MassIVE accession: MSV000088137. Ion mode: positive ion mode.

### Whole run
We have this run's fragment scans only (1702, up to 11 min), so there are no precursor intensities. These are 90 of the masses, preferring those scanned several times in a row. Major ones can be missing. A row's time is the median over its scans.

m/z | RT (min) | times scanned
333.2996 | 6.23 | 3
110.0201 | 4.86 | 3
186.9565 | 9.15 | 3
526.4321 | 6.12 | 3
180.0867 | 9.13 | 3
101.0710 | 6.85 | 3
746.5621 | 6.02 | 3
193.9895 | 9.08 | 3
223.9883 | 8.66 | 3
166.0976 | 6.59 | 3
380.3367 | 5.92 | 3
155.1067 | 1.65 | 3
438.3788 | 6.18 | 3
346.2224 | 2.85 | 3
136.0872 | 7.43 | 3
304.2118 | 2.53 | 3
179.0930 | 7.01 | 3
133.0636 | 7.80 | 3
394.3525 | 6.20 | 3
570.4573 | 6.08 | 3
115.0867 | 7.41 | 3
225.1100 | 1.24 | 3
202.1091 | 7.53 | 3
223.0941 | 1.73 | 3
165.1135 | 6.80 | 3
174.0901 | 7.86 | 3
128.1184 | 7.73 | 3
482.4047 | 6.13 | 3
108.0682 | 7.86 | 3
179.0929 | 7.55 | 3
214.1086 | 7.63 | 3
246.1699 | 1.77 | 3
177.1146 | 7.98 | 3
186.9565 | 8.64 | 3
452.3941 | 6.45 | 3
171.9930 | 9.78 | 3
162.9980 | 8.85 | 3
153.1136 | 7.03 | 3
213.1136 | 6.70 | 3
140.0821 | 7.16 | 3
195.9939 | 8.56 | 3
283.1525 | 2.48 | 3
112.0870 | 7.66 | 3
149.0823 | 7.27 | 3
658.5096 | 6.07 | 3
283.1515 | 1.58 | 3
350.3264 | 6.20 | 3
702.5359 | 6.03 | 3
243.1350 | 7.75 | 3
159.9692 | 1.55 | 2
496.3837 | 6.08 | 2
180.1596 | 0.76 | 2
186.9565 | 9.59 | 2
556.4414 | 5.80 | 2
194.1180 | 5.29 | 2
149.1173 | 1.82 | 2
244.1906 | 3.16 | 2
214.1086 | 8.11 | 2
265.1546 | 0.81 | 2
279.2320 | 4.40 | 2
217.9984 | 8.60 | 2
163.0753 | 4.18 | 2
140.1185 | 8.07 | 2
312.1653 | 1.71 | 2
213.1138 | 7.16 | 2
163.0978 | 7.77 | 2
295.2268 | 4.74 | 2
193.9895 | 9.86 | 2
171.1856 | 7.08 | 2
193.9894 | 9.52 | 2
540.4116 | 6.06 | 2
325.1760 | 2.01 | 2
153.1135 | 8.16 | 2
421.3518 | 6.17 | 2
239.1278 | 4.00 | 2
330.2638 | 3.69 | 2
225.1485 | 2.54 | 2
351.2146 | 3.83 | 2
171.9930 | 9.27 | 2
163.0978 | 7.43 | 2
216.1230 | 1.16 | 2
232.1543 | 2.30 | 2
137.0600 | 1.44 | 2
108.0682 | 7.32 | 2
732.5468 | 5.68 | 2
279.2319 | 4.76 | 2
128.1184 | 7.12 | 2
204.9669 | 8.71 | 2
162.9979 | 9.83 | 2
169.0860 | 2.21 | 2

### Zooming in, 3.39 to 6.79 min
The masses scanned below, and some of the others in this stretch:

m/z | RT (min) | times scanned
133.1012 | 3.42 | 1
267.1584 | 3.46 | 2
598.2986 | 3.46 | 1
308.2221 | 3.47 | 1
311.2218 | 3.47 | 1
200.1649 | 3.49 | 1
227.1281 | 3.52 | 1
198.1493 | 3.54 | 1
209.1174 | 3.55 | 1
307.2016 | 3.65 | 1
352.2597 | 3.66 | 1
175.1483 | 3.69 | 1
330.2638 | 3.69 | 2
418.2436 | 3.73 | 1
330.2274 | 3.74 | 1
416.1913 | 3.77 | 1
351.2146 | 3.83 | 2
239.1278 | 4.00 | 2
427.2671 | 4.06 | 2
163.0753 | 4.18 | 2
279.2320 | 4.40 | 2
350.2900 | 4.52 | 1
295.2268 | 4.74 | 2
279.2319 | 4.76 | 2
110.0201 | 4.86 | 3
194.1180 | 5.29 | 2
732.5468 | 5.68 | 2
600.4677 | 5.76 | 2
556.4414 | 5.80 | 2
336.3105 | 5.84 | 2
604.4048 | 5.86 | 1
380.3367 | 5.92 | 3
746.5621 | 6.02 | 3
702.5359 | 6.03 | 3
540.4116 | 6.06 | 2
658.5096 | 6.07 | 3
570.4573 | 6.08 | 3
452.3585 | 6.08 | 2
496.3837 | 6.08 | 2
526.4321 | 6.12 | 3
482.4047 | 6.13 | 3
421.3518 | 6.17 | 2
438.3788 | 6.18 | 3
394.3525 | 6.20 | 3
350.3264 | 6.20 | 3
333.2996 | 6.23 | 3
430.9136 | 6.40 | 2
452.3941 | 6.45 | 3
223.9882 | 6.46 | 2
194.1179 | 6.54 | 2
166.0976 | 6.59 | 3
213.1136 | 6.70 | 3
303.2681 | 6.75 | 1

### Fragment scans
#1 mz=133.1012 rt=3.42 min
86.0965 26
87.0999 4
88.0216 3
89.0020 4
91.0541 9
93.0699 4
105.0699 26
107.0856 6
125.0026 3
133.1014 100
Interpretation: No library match. Formula: undetermined. Precursor loses C2H4 to 105.0699, C3H6 to 91.0541. Small ions: 107.0856 C8H11+, 105.0699 C8H9+, 93.0699 C7H9+, 91.0541 C7H7+.

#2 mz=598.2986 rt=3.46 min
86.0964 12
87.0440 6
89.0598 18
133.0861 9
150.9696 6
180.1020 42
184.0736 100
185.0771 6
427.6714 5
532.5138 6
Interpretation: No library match. Formula: undetermined. Small ions: 133.0861 C6H13O3+, 89.0598 C4H9O2+, 87.0440 C4H7O2+, 86.0964 C5H12N+.

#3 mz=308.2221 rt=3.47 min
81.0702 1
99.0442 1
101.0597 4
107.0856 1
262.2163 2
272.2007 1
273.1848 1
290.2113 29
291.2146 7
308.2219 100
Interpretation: The ion is C18H30NO3+. (p = 1.00).
Peak assignments: 101.0597 C5H9O2+; 262.2163 C17H28NO+; 290.2113 C18H28NO2+; 308.2219 precursor

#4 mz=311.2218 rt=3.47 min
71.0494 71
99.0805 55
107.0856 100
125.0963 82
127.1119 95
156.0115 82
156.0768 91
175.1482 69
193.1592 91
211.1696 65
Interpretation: The ion is C18H31O4+. (p = 1.00).
Peak assignments: 71.0494 C4H7O+; 99.0805 C6H11O+; 107.0856 C8H11+; 125.0963 C8H13O+; 127.1119 C8H15O+; 175.1482 C13H19+; 193.1592 C13H21O+; 211.1696 C13H23O2+

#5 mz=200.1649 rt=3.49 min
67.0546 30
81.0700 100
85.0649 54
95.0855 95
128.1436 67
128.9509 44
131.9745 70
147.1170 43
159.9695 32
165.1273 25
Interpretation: The ion is C11H22NO2+. (p = 0.96).
Peak assignments: 67.0546 C5H7+; 81.0700 C6H9+; 85.0649 C5H9O+; 95.0855 C7H11+; 147.1170 C11H15+; 165.1273 C11H17O+

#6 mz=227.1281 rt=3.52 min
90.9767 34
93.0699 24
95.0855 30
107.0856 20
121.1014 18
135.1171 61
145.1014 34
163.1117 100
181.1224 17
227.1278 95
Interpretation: Ion C12H19O4+, likely [M+H]+ of C12H18O4; structure open. (p = 0.91).
Peak assignments: 93.0699 C7H9+; 95.0855 C7H11+; 107.0856 C8H11+; 121.1014 C9H13+; 135.1171 C10H15+; 145.1014 C11H13+; 163.1117 C11H15O+; 181.1224 C11H17O2+; 227.1278 precursor

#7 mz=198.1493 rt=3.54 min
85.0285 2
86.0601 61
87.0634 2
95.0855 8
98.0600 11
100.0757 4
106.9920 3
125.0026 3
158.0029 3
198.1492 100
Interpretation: The ion is C11H20NO2+. (p = 0.99).
Peak assignments: 86.0601 C4H8NO+; 95.0855 C7H11+; 98.0600 C5H8NO+; 100.0757 C5H10NO+; 198.1492 precursor

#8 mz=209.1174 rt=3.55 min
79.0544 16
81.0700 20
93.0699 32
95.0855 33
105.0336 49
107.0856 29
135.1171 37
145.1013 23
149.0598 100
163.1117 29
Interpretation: Appears at about the same time as scan 6, and the two masses fit one molecule, C12H18O4, as [M+H]+ there and [M+H-H2O]+ here. The ion is then C12H17O3+.
Peak assignments: 79.0544 C6H7+; 81.0700 C6H9+; 93.0699 C7H9+; 95.0855 C7H11+; 105.0336 C7H5O+; 107.0856 C8H11+; 135.1171 C10H15+; 145.1013 C11H13+; 149.0598 C9H9O2+; 163.1117 C11H15O+

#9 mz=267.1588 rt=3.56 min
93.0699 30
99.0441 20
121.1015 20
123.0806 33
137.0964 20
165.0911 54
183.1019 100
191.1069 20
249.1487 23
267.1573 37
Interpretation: The ion is C15H23O4+. (p = 1.00).
Peak assignments: 93.0699 C7H9+; 99.0441 C5H7O2+; 121.1015 C9H13+; 123.0806 C8H11O+; 137.0964 C9H13O+; 165.0911 C10H13O2+; 183.1019 C10H15O3+; 191.1069 C12H15O2+; 249.1487 C15H21O3+; 267.1573 precursor

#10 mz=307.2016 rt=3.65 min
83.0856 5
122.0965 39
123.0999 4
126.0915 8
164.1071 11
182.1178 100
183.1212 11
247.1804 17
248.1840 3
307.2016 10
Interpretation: Ion formula probably C17H27N2O3+. (p = 0.51).
Peak assignments: 83.0856 C6H11+; 122.0965 C8H12N+; 126.0915 C7H12NO+; 164.1071 C10H14NO+; 182.1178 C10H16NO2+; 247.1804 C15H23N2O+; 307.2016 precursor

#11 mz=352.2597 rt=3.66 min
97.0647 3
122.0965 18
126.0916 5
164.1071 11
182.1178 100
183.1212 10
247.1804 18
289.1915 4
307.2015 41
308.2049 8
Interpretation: Ion formula probably C19H34N3O3+. (p = 0.82).
Peak assignments: 122.0965 C8H12N+; 126.0916 C7H12NO+; 164.1071 C10H14NO+; 182.1178 C10H16NO2+; 247.1804 C15H23N2O+; 289.1915 C17H25N2O2+; 307.2015 C17H27N2O3+

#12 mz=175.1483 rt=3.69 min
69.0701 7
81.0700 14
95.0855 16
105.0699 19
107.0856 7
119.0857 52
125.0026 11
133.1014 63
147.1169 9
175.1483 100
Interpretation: The ion is C13H19+. (p = 1.00).
Peak assignments: 69.0701 C5H9+; 81.0700 C6H9+; 95.0855 C7H11+; 105.0699 C8H9+; 107.0856 C8H11+; 119.0857 C9H11+; 133.1014 C10H13+; 147.1169 C11H15+; 175.1483 precursor
Possible structures for C13H20O [M+H-H2O]+ (probability): 2,5,5-trimethyl-1,3,6,7-tetrahydronaphthalen-2-ol, CC1(O)CC=C2C(=CCCC2(C)C)C1, p=0.12; CC1=CC2=CC(O)CC(C)(C)C2CC1 (in silico), p=0.03; none of these, p=0.85

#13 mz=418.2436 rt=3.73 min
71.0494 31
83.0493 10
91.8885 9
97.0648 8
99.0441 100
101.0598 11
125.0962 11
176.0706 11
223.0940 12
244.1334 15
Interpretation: Ion C20H36NO8+, likely [M+NH4]+ of C20H32O8; structure open. (p = 0.90).
Peak assignments: 71.0494 C4H7O+; 83.0493 C5H7O+; 97.0648 C6H9O+; 99.0441 C5H7O2+; 101.0598 C5H9O2+; 125.0962 C8H13O+; 176.0706 C10H10NO2+

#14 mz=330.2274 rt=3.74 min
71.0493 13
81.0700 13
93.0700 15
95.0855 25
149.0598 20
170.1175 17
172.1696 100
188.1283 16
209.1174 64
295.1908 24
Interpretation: The ion is C17H32NO5+. (p = 0.92).
Peak assignments: 71.0493 C4H7O+; 81.0700 C6H9+; 93.0700 C7H9+; 95.0855 C7H11+; 149.0598 C9H9O2+; 170.1175 C9H16NO2+; 172.1696 C10H22NO+; 188.1283 C9H18NO3+; 295.1908 C17H27O4+

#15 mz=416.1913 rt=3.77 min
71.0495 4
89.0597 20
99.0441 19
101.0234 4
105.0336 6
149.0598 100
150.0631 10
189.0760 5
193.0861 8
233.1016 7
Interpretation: Ion C19H30NO9+, likely [M+NH4]+ of C19H26O9; structure open. (p = 0.95). Likely class: Benzene and substituted derivatives.
Peak assignments: 71.0495 C4H7O+; 89.0597 C4H9O2+; 99.0441 C5H7O2+; 101.0234 C4H5O3+; 105.0336 C7H5O+; 149.0598 C9H9O2+; 189.0760 C8H13O5+; 193.0861 C11H13O3+; 233.1016 C10H17O6+
Possible structures for C19H26O9 [M+NH4]+ (probability): O=C(CCC(=O)OCCOCCOC(=O)c1ccccc1)OCCOCCO (in silico), p=0.21; none of these, p=0.79

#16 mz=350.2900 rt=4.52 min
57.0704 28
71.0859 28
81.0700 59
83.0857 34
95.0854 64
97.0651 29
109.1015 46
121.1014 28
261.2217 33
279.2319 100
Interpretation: Ion formula probably C18H40NO5+. (p = 0.60).
Peak assignments: 57.0704 C4H9+; 71.0859 C5H11+; 81.0700 C6H9+; 83.0857 C6H11+; 95.0854 C7H11+; 97.0651 C6H9O+; 109.1015 C8H13+; 121.1014 C9H13+; 261.2217 C18H29O+; 279.2319 C18H31O2+
Possible structures for C18H36O5 [M+NH4]+ (probability): Isophloionolic acid, O=C(O)CCCCCCCC(O)C(O)CCCCCCCCO, p=0.29; 11,12,13-trihydroxyoctadecanoic acid, CCCCCC(O)C(O)C(O)CCCCCCCCCC(=O)O, p=0.05; none of these, p=0.66

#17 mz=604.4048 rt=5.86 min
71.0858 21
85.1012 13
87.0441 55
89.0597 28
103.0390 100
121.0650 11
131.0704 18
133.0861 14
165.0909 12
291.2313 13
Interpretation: [M+NH4]+ of C31H54O10; a weak lead is CCCCCCCCCc1ccc(OCCOCCOCCOCCOCCOCCOCCOCC(=O)O)cc1 or something close to it. (p = 0.52).
Peak assignments: 71.0858 C5H11+; 85.1012 C6H13+; 87.0441 C4H7O2+; 89.0597 C4H9O2+; 103.0390 C4H7O3+; 121.0650 C8H9O+; 131.0704 C6H11O3+; 133.0861 C6H13O3+; 165.0909 C10H13O2+; 291.2313 C19H31O2+
Possible structures for C31H54O10 [M+NH4]+ (probability): CCCCCCCCCc1ccc(OCCOCCOCCOCCOCCOCCOCCOCC(=O)O)cc1, p=0.39; CCC(C)CCC(CC)c1ccc(OCCOCCOCCOCCOCCOCCOCCOCC(=O)O)cc1, p=0.05; CCCCCCC(C)(C)c1ccc(OCCOCCOCCOCCOCCOCCOCCOCC(=O)O)cc1 (in silico), p=0.03; none of these, p=0.53

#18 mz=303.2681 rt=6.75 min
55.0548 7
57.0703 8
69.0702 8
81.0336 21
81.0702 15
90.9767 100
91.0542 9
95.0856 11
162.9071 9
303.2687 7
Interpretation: The ion is C21H35O+. Some main peaks are unassigned, so the spectrum may be mixed.

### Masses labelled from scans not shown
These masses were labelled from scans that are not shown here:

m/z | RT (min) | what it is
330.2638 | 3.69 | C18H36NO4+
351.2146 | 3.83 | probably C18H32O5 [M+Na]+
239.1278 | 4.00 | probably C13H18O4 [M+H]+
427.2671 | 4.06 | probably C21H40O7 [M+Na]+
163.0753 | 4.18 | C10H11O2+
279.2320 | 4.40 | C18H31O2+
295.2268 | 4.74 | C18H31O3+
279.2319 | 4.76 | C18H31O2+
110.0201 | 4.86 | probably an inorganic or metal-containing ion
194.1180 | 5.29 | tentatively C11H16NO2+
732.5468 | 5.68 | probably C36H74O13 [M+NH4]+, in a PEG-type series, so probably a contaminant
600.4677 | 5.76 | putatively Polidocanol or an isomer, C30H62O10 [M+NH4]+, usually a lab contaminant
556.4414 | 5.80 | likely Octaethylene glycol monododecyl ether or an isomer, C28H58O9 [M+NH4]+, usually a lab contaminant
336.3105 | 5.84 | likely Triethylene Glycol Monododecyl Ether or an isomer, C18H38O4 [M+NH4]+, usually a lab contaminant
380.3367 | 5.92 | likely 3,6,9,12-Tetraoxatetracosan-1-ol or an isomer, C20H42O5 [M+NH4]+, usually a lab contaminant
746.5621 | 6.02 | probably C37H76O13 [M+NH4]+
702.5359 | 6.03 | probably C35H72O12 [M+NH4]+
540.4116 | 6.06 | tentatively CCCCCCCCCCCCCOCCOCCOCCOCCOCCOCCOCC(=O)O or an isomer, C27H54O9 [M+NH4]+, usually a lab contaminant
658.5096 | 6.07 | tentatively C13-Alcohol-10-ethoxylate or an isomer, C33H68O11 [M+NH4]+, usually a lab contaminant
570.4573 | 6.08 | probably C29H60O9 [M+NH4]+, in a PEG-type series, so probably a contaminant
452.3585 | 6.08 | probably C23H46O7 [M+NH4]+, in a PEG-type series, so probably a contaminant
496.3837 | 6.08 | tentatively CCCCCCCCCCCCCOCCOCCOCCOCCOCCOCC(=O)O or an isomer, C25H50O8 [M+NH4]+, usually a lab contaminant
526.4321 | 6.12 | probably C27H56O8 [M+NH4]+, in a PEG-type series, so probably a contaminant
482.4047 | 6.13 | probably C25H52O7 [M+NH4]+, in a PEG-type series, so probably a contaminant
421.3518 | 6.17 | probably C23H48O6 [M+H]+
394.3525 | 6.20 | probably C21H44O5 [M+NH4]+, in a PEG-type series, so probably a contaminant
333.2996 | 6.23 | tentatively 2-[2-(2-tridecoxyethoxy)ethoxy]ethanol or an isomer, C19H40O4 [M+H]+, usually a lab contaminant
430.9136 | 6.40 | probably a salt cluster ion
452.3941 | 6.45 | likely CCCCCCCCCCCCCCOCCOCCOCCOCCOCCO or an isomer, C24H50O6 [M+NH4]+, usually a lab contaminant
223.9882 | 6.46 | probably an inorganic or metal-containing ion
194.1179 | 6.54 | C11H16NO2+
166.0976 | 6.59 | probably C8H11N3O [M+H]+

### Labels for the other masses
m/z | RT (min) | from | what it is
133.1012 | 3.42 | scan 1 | unknown
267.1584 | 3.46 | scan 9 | C15H23O4+
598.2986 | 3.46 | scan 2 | unknown
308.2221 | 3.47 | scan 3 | C18H30NO3+
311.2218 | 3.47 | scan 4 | C18H31O4+
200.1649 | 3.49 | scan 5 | C11H22NO2+
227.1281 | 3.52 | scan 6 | probably C12H18O4 [M+H]+
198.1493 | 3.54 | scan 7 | C11H20NO2+
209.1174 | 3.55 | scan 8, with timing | probably [M+H-H2O]+ of the molecule that gives 227.1281 (C12H18O4)
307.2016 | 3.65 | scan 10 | tentatively C17H27N2O3+
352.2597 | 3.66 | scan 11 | tentatively C19H34N3O3+
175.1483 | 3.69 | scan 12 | C13H19+
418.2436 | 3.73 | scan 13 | probably C20H32O8 [M+NH4]+
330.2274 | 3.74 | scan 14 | C17H32NO5+
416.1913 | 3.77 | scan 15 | probably C19H26O9 [M+NH4]+
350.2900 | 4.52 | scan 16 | tentatively C18H40NO5+
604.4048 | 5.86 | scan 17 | tentatively CCCCCCCCCc1ccc(OCCOCCOCCOCCOCCOCCOCCOCC(=O)O)cc1 or an isomer, C31H54O10 [M+NH4]+, usually a lab contaminant
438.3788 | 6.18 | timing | probably [M+NH4]+ of the molecule that gives 421.3518 (C23H48O6)
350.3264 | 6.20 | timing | probably [M+NH4]+ of the molecule that gives 333.2996 (tentatively 2-[2-(2-tridecoxyethoxy)ethoxy]ethanol or an isomer), usually a lab contaminant
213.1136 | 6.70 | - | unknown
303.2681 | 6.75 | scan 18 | probably C21H35O+ (the spectrum may be mixed)

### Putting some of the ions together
- At 3.52 min, 2 masses probably come from one molecule, C12H18O4: 227.1281 [M+H]+ and 209.1174 [M+H-H2O]+.
- At 6.17 min, 2 masses probably come from one molecule, C23H48O6: 421.3518 [M+H]+ and 438.3788 [M+NH4]+.
- At 6.23 min, 2 masses probably come from one molecule, tentatively 2-[2-(2-tridecoxyethoxy)ethoxy]ethanol or an isomer (C19H40O4), usually a lab contaminant: 333.2996 [M+H]+ and 350.3264 [M+NH4]+.